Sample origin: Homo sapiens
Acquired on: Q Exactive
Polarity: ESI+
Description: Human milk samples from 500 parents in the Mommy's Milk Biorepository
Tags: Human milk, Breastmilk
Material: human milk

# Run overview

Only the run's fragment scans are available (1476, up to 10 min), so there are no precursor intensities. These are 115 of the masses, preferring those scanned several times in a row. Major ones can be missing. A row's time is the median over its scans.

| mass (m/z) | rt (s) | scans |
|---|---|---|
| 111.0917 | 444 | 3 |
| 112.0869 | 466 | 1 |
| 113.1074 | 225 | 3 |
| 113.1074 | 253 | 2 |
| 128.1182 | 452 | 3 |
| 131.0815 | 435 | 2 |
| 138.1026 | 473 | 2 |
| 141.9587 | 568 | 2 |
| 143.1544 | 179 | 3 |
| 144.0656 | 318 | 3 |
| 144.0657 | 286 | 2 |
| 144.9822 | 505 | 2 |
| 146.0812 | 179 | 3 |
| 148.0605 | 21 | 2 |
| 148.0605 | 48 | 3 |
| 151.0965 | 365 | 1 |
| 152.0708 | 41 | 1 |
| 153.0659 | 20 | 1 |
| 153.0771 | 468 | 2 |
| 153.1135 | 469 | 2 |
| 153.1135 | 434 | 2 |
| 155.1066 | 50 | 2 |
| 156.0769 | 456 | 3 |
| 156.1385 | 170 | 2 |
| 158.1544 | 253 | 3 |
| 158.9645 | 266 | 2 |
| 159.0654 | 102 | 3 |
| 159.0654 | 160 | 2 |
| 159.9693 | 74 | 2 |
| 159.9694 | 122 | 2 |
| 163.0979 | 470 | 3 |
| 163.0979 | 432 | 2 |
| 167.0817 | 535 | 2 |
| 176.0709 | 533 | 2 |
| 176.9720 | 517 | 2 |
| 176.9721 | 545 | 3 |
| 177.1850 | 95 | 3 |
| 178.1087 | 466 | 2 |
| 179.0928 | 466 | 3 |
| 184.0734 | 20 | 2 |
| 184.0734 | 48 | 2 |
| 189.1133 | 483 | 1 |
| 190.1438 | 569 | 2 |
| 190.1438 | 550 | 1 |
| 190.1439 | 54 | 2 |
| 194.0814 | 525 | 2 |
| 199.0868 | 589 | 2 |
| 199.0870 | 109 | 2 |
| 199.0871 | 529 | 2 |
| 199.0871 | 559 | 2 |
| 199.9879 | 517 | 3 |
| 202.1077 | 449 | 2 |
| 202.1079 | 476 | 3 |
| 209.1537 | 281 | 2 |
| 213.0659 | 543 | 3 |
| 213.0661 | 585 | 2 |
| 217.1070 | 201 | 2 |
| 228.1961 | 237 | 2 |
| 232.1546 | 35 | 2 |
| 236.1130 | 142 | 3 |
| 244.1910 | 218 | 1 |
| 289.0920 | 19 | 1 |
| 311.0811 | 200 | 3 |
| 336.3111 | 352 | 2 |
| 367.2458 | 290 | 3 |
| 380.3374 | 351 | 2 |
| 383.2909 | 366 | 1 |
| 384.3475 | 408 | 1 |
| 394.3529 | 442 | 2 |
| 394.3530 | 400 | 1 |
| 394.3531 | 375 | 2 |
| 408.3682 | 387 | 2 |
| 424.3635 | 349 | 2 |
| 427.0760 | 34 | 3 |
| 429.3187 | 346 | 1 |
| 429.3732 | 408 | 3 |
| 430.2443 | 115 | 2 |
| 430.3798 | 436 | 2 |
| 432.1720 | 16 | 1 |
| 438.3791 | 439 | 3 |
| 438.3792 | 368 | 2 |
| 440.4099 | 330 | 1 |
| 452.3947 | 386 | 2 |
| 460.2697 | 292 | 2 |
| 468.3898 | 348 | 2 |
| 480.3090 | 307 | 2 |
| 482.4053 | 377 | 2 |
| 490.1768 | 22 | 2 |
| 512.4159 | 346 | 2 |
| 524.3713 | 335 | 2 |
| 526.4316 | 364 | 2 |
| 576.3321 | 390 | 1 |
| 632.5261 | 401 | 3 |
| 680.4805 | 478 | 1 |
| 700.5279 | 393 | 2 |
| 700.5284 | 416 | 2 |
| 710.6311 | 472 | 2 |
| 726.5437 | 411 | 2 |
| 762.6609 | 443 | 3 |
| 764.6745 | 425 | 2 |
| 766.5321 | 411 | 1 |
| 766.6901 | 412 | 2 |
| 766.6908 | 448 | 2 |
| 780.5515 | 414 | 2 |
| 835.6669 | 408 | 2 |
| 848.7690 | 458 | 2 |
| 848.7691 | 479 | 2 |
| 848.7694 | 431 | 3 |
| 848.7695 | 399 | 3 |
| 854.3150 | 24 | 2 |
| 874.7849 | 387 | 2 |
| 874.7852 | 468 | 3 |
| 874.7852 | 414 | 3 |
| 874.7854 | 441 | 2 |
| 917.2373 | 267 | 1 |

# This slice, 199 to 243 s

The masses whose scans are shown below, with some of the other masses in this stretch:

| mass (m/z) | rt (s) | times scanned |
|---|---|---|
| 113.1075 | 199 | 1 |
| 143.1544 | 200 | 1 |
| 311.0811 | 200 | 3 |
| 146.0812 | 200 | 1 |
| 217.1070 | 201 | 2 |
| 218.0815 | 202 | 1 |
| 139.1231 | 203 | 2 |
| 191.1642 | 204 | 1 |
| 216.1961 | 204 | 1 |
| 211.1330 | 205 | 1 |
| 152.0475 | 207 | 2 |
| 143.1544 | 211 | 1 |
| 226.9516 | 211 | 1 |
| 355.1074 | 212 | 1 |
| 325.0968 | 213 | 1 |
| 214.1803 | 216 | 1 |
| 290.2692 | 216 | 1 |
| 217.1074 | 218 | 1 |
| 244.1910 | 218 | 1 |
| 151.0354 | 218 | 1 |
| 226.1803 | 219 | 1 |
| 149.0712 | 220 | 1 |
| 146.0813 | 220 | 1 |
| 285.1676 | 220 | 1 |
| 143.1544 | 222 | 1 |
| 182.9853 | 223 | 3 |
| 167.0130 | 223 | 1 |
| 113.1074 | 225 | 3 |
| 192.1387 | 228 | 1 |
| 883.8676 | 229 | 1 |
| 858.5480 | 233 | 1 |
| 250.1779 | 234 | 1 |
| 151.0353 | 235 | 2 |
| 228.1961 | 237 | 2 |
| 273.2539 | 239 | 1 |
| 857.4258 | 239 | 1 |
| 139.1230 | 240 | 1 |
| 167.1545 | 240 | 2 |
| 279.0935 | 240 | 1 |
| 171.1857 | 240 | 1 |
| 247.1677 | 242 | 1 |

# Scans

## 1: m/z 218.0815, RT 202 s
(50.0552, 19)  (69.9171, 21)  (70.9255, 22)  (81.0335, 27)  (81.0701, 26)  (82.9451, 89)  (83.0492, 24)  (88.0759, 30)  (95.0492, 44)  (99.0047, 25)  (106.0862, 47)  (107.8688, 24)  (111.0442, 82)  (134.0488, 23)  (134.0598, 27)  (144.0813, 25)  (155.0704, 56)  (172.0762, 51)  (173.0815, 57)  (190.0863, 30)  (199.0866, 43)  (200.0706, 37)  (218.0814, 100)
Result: Ion formula C12H12NO3+; adduct and structure open. A better scan would help confirm this.

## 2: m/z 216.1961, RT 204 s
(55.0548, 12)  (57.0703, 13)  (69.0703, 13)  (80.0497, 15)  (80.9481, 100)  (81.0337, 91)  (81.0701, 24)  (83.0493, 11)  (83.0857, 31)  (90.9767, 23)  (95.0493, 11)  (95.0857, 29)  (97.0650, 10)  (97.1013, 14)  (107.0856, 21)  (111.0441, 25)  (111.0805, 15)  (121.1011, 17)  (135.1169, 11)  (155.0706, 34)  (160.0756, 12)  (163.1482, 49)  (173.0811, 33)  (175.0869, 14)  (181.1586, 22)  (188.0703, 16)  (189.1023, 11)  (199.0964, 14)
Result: C12H26NO2+; most likely C12H22O2 as [M+NH4]+. No structure assigned. (p = 0.80).
Fragment ions:
- 181.1586 = C12H21O+ (H2O + NH3 lost)
- 163.1482 = C12H19+ (2 H2O + NH3 lost)
- 135.1169 = C10H15+
- 121.1011 = C9H13+
- 111.0805 = C7H11O+
- 107.0856 = C8H11+
- 97.1013 = C7H13+ (C5H13NO2 lost)
- 97.0650 = C6H9O+
- 95.0857 = C7H11+
- 95.0493 = C6H7O+
- 83.0857 = C6H11+ (C6H15NO2 lost)
- 83.0493 = C5H7O+
- 81.0701 = C6H9+
- 81.0337 = C5H5O+
- 69.0703 = C5H9+ (C7H17NO2 lost)
- 57.0703 = C4H9+ (C8H17NO2 lost)
- 55.0548 = C4H7+ (C8H19NO2 lost)

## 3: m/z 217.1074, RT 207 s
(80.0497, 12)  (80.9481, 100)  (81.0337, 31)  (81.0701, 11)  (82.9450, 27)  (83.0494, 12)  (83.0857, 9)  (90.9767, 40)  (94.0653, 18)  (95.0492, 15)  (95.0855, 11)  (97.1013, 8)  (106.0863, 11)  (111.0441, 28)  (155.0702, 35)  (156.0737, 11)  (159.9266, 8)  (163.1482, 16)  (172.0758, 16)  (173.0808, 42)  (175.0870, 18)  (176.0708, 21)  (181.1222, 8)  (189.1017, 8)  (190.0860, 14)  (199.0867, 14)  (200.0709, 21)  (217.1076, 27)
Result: Tentative composition C10H17O5+. A better scan would help confirm this. Much of the strong signal is not assigned to this ion.

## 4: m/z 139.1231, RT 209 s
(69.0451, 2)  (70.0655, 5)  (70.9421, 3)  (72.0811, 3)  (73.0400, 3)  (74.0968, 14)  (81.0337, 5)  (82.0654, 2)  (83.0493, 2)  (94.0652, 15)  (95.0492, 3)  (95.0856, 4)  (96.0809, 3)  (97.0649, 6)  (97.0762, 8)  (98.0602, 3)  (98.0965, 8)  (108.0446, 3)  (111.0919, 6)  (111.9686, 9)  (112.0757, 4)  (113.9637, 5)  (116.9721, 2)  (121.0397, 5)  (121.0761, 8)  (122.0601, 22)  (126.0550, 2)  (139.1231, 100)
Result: Tentative composition C8H15N2+.

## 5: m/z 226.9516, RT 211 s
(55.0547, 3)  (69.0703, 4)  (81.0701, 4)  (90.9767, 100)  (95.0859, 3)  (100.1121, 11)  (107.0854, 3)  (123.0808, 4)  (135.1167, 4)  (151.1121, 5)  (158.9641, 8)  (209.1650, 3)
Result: Likely salt cluster ion. (p = 0.97)

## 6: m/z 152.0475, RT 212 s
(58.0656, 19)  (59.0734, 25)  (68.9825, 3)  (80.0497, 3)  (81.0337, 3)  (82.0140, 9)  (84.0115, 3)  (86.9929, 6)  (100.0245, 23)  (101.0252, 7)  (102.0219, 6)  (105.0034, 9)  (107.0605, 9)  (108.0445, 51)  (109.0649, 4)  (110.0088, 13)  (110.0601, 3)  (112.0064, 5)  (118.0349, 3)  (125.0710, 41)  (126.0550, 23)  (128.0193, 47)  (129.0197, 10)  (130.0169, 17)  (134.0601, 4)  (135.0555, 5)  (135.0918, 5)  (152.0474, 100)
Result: Low-mass fragments fit 108.0445 C6H6NO+, 81.0337 C5H5O+, 80.0497 C5H6N+, 58.0656 C3H8N+. No formula scored well. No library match.

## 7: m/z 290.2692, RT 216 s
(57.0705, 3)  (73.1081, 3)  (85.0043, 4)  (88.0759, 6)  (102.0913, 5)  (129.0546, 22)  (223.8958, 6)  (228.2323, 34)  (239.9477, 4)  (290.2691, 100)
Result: [M+H]+ of C16H35NO3; a weak lead is 2-[decyl-[2-(2-hydroxyethoxy)ethyl]amino]ethanol, CCCCCCCCCCN(CCO)CCOCCO or something close to it. (p = 0.62).
Fragment ions:
- 290.2691 = C16H36NO3+ precursor
- 228.2323 = C14H30NO+ (C2H6O2 lost)
- 102.0913 = C5H12NO+ (C11H24O2 lost)
- 88.0759 = C4H10NO+
- 57.0705 = C4H9+

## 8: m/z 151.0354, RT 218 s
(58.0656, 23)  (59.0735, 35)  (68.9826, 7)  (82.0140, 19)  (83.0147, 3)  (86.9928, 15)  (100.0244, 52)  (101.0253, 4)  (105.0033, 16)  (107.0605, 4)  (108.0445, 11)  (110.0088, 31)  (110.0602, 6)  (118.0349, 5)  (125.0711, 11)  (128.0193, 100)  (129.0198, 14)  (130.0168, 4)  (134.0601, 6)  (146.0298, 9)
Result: Probably not a sample metabolite as such: magnesium adduct ion, MgC5H7N2O2+. A better scan would help confirm this. (p = 0.77)

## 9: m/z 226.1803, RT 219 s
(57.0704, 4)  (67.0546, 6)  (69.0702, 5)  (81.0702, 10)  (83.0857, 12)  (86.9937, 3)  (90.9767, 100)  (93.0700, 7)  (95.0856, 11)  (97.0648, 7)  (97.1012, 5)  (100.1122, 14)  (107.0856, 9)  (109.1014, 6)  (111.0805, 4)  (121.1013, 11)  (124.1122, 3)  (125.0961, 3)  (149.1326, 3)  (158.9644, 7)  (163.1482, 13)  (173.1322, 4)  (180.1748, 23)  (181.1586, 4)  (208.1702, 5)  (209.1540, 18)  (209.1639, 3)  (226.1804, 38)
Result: Tentative composition C13H24NO2+. (p = 0.88).
Fragment ions:
- 226.1804 = C13H24NO2+ precursor
- 209.1540 = C13H21O2+ (NH3 lost)
- 208.1702 = C13H22NO+ (H2O lost)
- 180.1748 = C12H22N+ (CH2O2 lost)
- 173.1322 = C13H17+ (2 H2O + NH3 lost)
- 163.1482 = C12H19+ (CH5NO2 lost)
- 121.1013 = C9H13+ (C4H11NO2 lost)
- 109.1014 = C8H13+ (C5H11NO2 lost)
- 107.0856 = C8H11+ (C5H13NO2 lost)
- 100.1122 = C6H14N+ (C7H10O2 lost)
- 97.1012 = C7H13+ (C6H11NO2 lost)
- 97.0648 = C6H9O+ (C7H15NO lost)
- 95.0856 = C7H11+ (C6H13NO2 lost)
- 93.0700 = C7H9+ (C6H15NO2 lost)
- 83.0857 = C6H11+ (C7H13NO2 lost)
- 81.0702 = C6H9+ (C7H15NO2 lost)
- 69.0702 = C5H9+ (C8H15NO2 lost)
- 67.0546 = C5H7+ (C8H17NO2 lost)
- 57.0704 = C4H9+ (C9H15NO2 lost)

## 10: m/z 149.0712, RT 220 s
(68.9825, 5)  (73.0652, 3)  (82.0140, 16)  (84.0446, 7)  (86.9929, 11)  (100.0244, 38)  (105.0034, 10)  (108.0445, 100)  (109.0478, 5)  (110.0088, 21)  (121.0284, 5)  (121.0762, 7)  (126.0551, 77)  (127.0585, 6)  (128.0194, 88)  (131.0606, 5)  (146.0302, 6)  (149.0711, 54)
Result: Tentative composition C8H9N2O+. Much of the strong signal is not assigned to this ion.

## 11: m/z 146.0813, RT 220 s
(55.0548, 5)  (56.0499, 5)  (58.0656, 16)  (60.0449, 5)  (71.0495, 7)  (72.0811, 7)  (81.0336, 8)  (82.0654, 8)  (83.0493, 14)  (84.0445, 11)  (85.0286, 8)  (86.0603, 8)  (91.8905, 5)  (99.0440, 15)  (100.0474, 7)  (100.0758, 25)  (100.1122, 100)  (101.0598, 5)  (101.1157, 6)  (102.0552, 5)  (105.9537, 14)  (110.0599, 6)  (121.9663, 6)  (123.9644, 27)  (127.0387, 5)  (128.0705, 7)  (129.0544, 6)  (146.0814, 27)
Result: Tentative composition C6H12NO3+.

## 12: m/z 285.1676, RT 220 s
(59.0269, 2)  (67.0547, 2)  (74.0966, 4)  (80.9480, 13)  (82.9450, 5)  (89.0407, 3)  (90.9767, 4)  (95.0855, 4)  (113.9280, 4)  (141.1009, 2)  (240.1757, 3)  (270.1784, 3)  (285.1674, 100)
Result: Low-mass fragments fit 95.0855 C7H11+, 74.0966 C4H12N+, 67.0547 C5H7+. No formula scored well. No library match.

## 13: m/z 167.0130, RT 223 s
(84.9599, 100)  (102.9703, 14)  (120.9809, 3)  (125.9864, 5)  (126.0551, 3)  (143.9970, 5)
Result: Likely inorganic or metal-containing ion. (p = 0.80)

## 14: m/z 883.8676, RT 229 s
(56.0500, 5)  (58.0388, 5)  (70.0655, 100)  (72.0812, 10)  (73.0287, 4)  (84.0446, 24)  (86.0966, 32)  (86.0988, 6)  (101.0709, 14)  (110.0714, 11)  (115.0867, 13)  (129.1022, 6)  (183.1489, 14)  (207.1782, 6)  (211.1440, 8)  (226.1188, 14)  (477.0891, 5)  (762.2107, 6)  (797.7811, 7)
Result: Low-mass fragments fit 129.1022 C6H13N2O+, 115.0867 C5H11N2O+, 110.0714 C5H8N3+, 101.0709 C4H9N2O+, 86.0966 C5H12N+, 84.0446 C4H6NO+, 72.0812 C4H10N+, 70.0655 C4H8N+, 56.0500 C3H6N+. No formula scored well. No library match.

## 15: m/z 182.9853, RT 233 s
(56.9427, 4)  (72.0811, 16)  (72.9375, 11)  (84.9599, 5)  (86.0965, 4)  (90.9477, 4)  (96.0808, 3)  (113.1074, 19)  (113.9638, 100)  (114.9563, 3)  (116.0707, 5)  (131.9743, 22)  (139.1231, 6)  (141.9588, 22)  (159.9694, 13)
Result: Likely inorganic or metal-containing ion. (p = 0.80)

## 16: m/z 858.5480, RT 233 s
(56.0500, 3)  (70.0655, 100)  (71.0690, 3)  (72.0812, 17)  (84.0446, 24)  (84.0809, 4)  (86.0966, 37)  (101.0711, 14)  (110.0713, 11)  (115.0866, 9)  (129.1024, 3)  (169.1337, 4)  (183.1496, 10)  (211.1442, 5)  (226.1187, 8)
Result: Low-mass fragments fit 115.0866 C5H11N2O+, 110.0713 C5H8N3+, 101.0711 C4H9N2O+, 86.0966 C5H12N+, 84.0446 C4H6NO+, 72.0812 C4H10N+, 70.0655 C4H8N+. No formula scored well. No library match.

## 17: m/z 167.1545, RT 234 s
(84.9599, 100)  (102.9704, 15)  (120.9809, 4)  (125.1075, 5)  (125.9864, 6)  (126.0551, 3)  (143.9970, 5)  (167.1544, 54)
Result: Tentative composition C10H19N2+. Another ion of the same compound would help confirm this. Much of the strong signal is not assigned to this ion.

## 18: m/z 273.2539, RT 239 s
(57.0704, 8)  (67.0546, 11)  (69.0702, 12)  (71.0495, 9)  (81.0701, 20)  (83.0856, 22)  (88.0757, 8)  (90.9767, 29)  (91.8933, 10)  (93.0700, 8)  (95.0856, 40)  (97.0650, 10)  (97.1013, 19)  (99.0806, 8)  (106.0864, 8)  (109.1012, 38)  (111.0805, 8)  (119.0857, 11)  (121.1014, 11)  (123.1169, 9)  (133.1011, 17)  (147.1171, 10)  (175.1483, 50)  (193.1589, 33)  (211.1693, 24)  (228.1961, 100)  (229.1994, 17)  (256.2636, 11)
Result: Precursor loses C2H7N to 228.1961. Low-mass fragments fit 123.1169 C9H15+, 109.1012 C8H13+, 106.0864 C4H12NO2+, 99.0806 C6H11O+, 97.1013 C7H13+, 95.0856 C7H11+, 88.0757 C4H10NO+, 83.0856 C6H11+, 81.0701 C6H9+, 71.0495 C4H7O+, 69.0702 C5H9+, 67.0546 C5H7+, 57.0704 C4H9+. Ranked ion formulas (unconfirmed): C15H33N2O2+ 0.15. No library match.

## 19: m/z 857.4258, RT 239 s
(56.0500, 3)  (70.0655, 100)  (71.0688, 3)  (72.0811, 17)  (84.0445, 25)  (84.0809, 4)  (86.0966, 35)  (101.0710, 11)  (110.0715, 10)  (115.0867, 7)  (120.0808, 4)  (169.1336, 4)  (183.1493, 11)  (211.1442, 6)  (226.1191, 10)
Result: Low-mass fragments fit 115.0867 C5H11N2O+, 110.0715 C5H8N3+, 101.0710 C4H9N2O+, 86.0966 C5H12N+, 84.0445 C4H6NO+, 72.0811 C4H10N+, 70.0655 C4H8N+. No formula scored well. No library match.

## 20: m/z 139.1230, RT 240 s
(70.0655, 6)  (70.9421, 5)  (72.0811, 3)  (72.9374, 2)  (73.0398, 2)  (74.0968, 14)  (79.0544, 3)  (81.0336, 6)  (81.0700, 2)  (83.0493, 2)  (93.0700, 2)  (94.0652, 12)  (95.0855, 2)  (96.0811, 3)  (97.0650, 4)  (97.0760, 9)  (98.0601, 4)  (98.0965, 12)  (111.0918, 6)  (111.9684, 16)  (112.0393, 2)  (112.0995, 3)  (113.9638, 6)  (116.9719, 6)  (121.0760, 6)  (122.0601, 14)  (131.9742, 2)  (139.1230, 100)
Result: Tentative composition C8H15N2+.

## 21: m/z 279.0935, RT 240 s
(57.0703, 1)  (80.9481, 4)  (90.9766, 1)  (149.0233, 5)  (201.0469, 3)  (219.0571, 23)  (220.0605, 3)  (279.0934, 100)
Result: Tentative composition C18H16OP+.

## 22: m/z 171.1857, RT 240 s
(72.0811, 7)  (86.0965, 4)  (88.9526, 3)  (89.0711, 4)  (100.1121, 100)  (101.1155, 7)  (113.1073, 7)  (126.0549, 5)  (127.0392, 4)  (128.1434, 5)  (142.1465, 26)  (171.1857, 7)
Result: C10H23N2+; most likely C10H22N2 as [M+H]+. No structure assigned. (p = 0.87).
Fragment ions:
- 171.1857 = C10H23N2+ precursor
- 128.1434 = C8H18N+ (C2H5N lost)
- 113.1073 = C6H13N2+ (C4H10 lost)
- 100.1121 = C6H14N+ (C4H9N lost)
- 86.0965 = C5H12N+ (C5H11N lost)
- 72.0811 = C4H10N+ (C6H13N lost)
Structure candidates for C10H22N2 [M+H]+, most likely first:
- N,N,N',N'-tetraethylethene-1,2-diamine, CCN(C=CN(CC)CC)CC (17%)
- something else (83%)

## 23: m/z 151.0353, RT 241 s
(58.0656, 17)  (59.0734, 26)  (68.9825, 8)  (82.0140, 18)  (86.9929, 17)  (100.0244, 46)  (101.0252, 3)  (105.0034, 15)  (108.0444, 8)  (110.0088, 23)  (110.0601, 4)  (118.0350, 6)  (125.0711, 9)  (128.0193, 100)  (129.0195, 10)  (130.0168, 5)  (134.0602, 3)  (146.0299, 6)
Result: Probably not a sample metabolite as such: magnesium adduct ion, MgC5H7N2O2+. A better scan would help confirm this. (p = 0.77)

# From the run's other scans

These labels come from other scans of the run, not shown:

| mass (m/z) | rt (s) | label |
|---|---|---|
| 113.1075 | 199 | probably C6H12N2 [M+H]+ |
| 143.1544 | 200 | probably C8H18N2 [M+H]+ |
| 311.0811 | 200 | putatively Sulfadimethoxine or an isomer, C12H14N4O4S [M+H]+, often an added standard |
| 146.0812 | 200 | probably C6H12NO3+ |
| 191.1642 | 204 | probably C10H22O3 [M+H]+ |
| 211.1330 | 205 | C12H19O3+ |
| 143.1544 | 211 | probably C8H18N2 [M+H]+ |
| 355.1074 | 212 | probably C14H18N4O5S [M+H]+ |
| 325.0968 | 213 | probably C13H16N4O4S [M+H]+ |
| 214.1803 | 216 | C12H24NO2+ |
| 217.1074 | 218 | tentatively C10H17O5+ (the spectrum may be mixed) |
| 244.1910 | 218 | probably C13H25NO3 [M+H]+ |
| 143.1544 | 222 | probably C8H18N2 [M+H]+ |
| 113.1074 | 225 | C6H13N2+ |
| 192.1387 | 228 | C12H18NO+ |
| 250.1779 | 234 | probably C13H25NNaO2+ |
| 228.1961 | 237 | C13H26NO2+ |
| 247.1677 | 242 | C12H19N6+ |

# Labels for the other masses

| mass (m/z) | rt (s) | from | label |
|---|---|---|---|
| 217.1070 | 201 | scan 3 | tentatively C10H17O5+ (the spectrum may be mixed) |
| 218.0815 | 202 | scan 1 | probably C12H12NO3+ |
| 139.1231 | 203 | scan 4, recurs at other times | tentatively C8H15N2+ (perhaps background, or a peak's tail) |
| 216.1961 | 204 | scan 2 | probably C12H22O2 [M+NH4]+ |
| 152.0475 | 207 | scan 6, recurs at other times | unlabelled (perhaps background, or a peak's tail) |
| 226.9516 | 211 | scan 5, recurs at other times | probably a salt cluster ion (perhaps background, or a peak's tail) |
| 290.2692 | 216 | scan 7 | tentatively 2-[decyl-[2-(2-hydroxyethoxy)ethyl]amino]ethanol or an isomer, C16H35NO3 [M+H]+, usually a lab contaminant |
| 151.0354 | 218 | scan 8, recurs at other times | probably a magnesium adduct ion (perhaps background, or a peak's tail) |
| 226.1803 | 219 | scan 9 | tentatively C13H24NO2+ |
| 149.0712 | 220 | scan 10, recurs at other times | tentatively C8H9N2O+ (the spectrum may be mixed) (perhaps background, or a peak's tail) |
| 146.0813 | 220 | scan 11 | tentatively C6H12NO3+ |
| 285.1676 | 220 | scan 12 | unlabelled |
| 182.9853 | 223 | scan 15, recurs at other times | probably an inorganic or metal-containing ion (perhaps background, or a peak's tail) |
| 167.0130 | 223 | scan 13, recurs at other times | probably an inorganic or metal-containing ion (perhaps background, or a peak's tail) |
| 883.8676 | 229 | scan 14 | unlabelled |
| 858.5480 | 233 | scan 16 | unlabelled |
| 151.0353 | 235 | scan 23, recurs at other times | probably a magnesium adduct ion (perhaps background, or a peak's tail) |
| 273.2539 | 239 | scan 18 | unlabelled |
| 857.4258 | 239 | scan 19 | unlabelled |
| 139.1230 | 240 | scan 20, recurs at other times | tentatively C8H15N2+ (perhaps background, or a peak's tail) |
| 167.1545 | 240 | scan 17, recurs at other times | tentatively C10H19N2+ (the spectrum may be mixed) (perhaps background, or a peak's tail) |
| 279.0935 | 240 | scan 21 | tentatively C18H16OP+ |
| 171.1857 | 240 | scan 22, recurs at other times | probably C10H22N2 [M+H]+ (perhaps background, or a peak's tail) |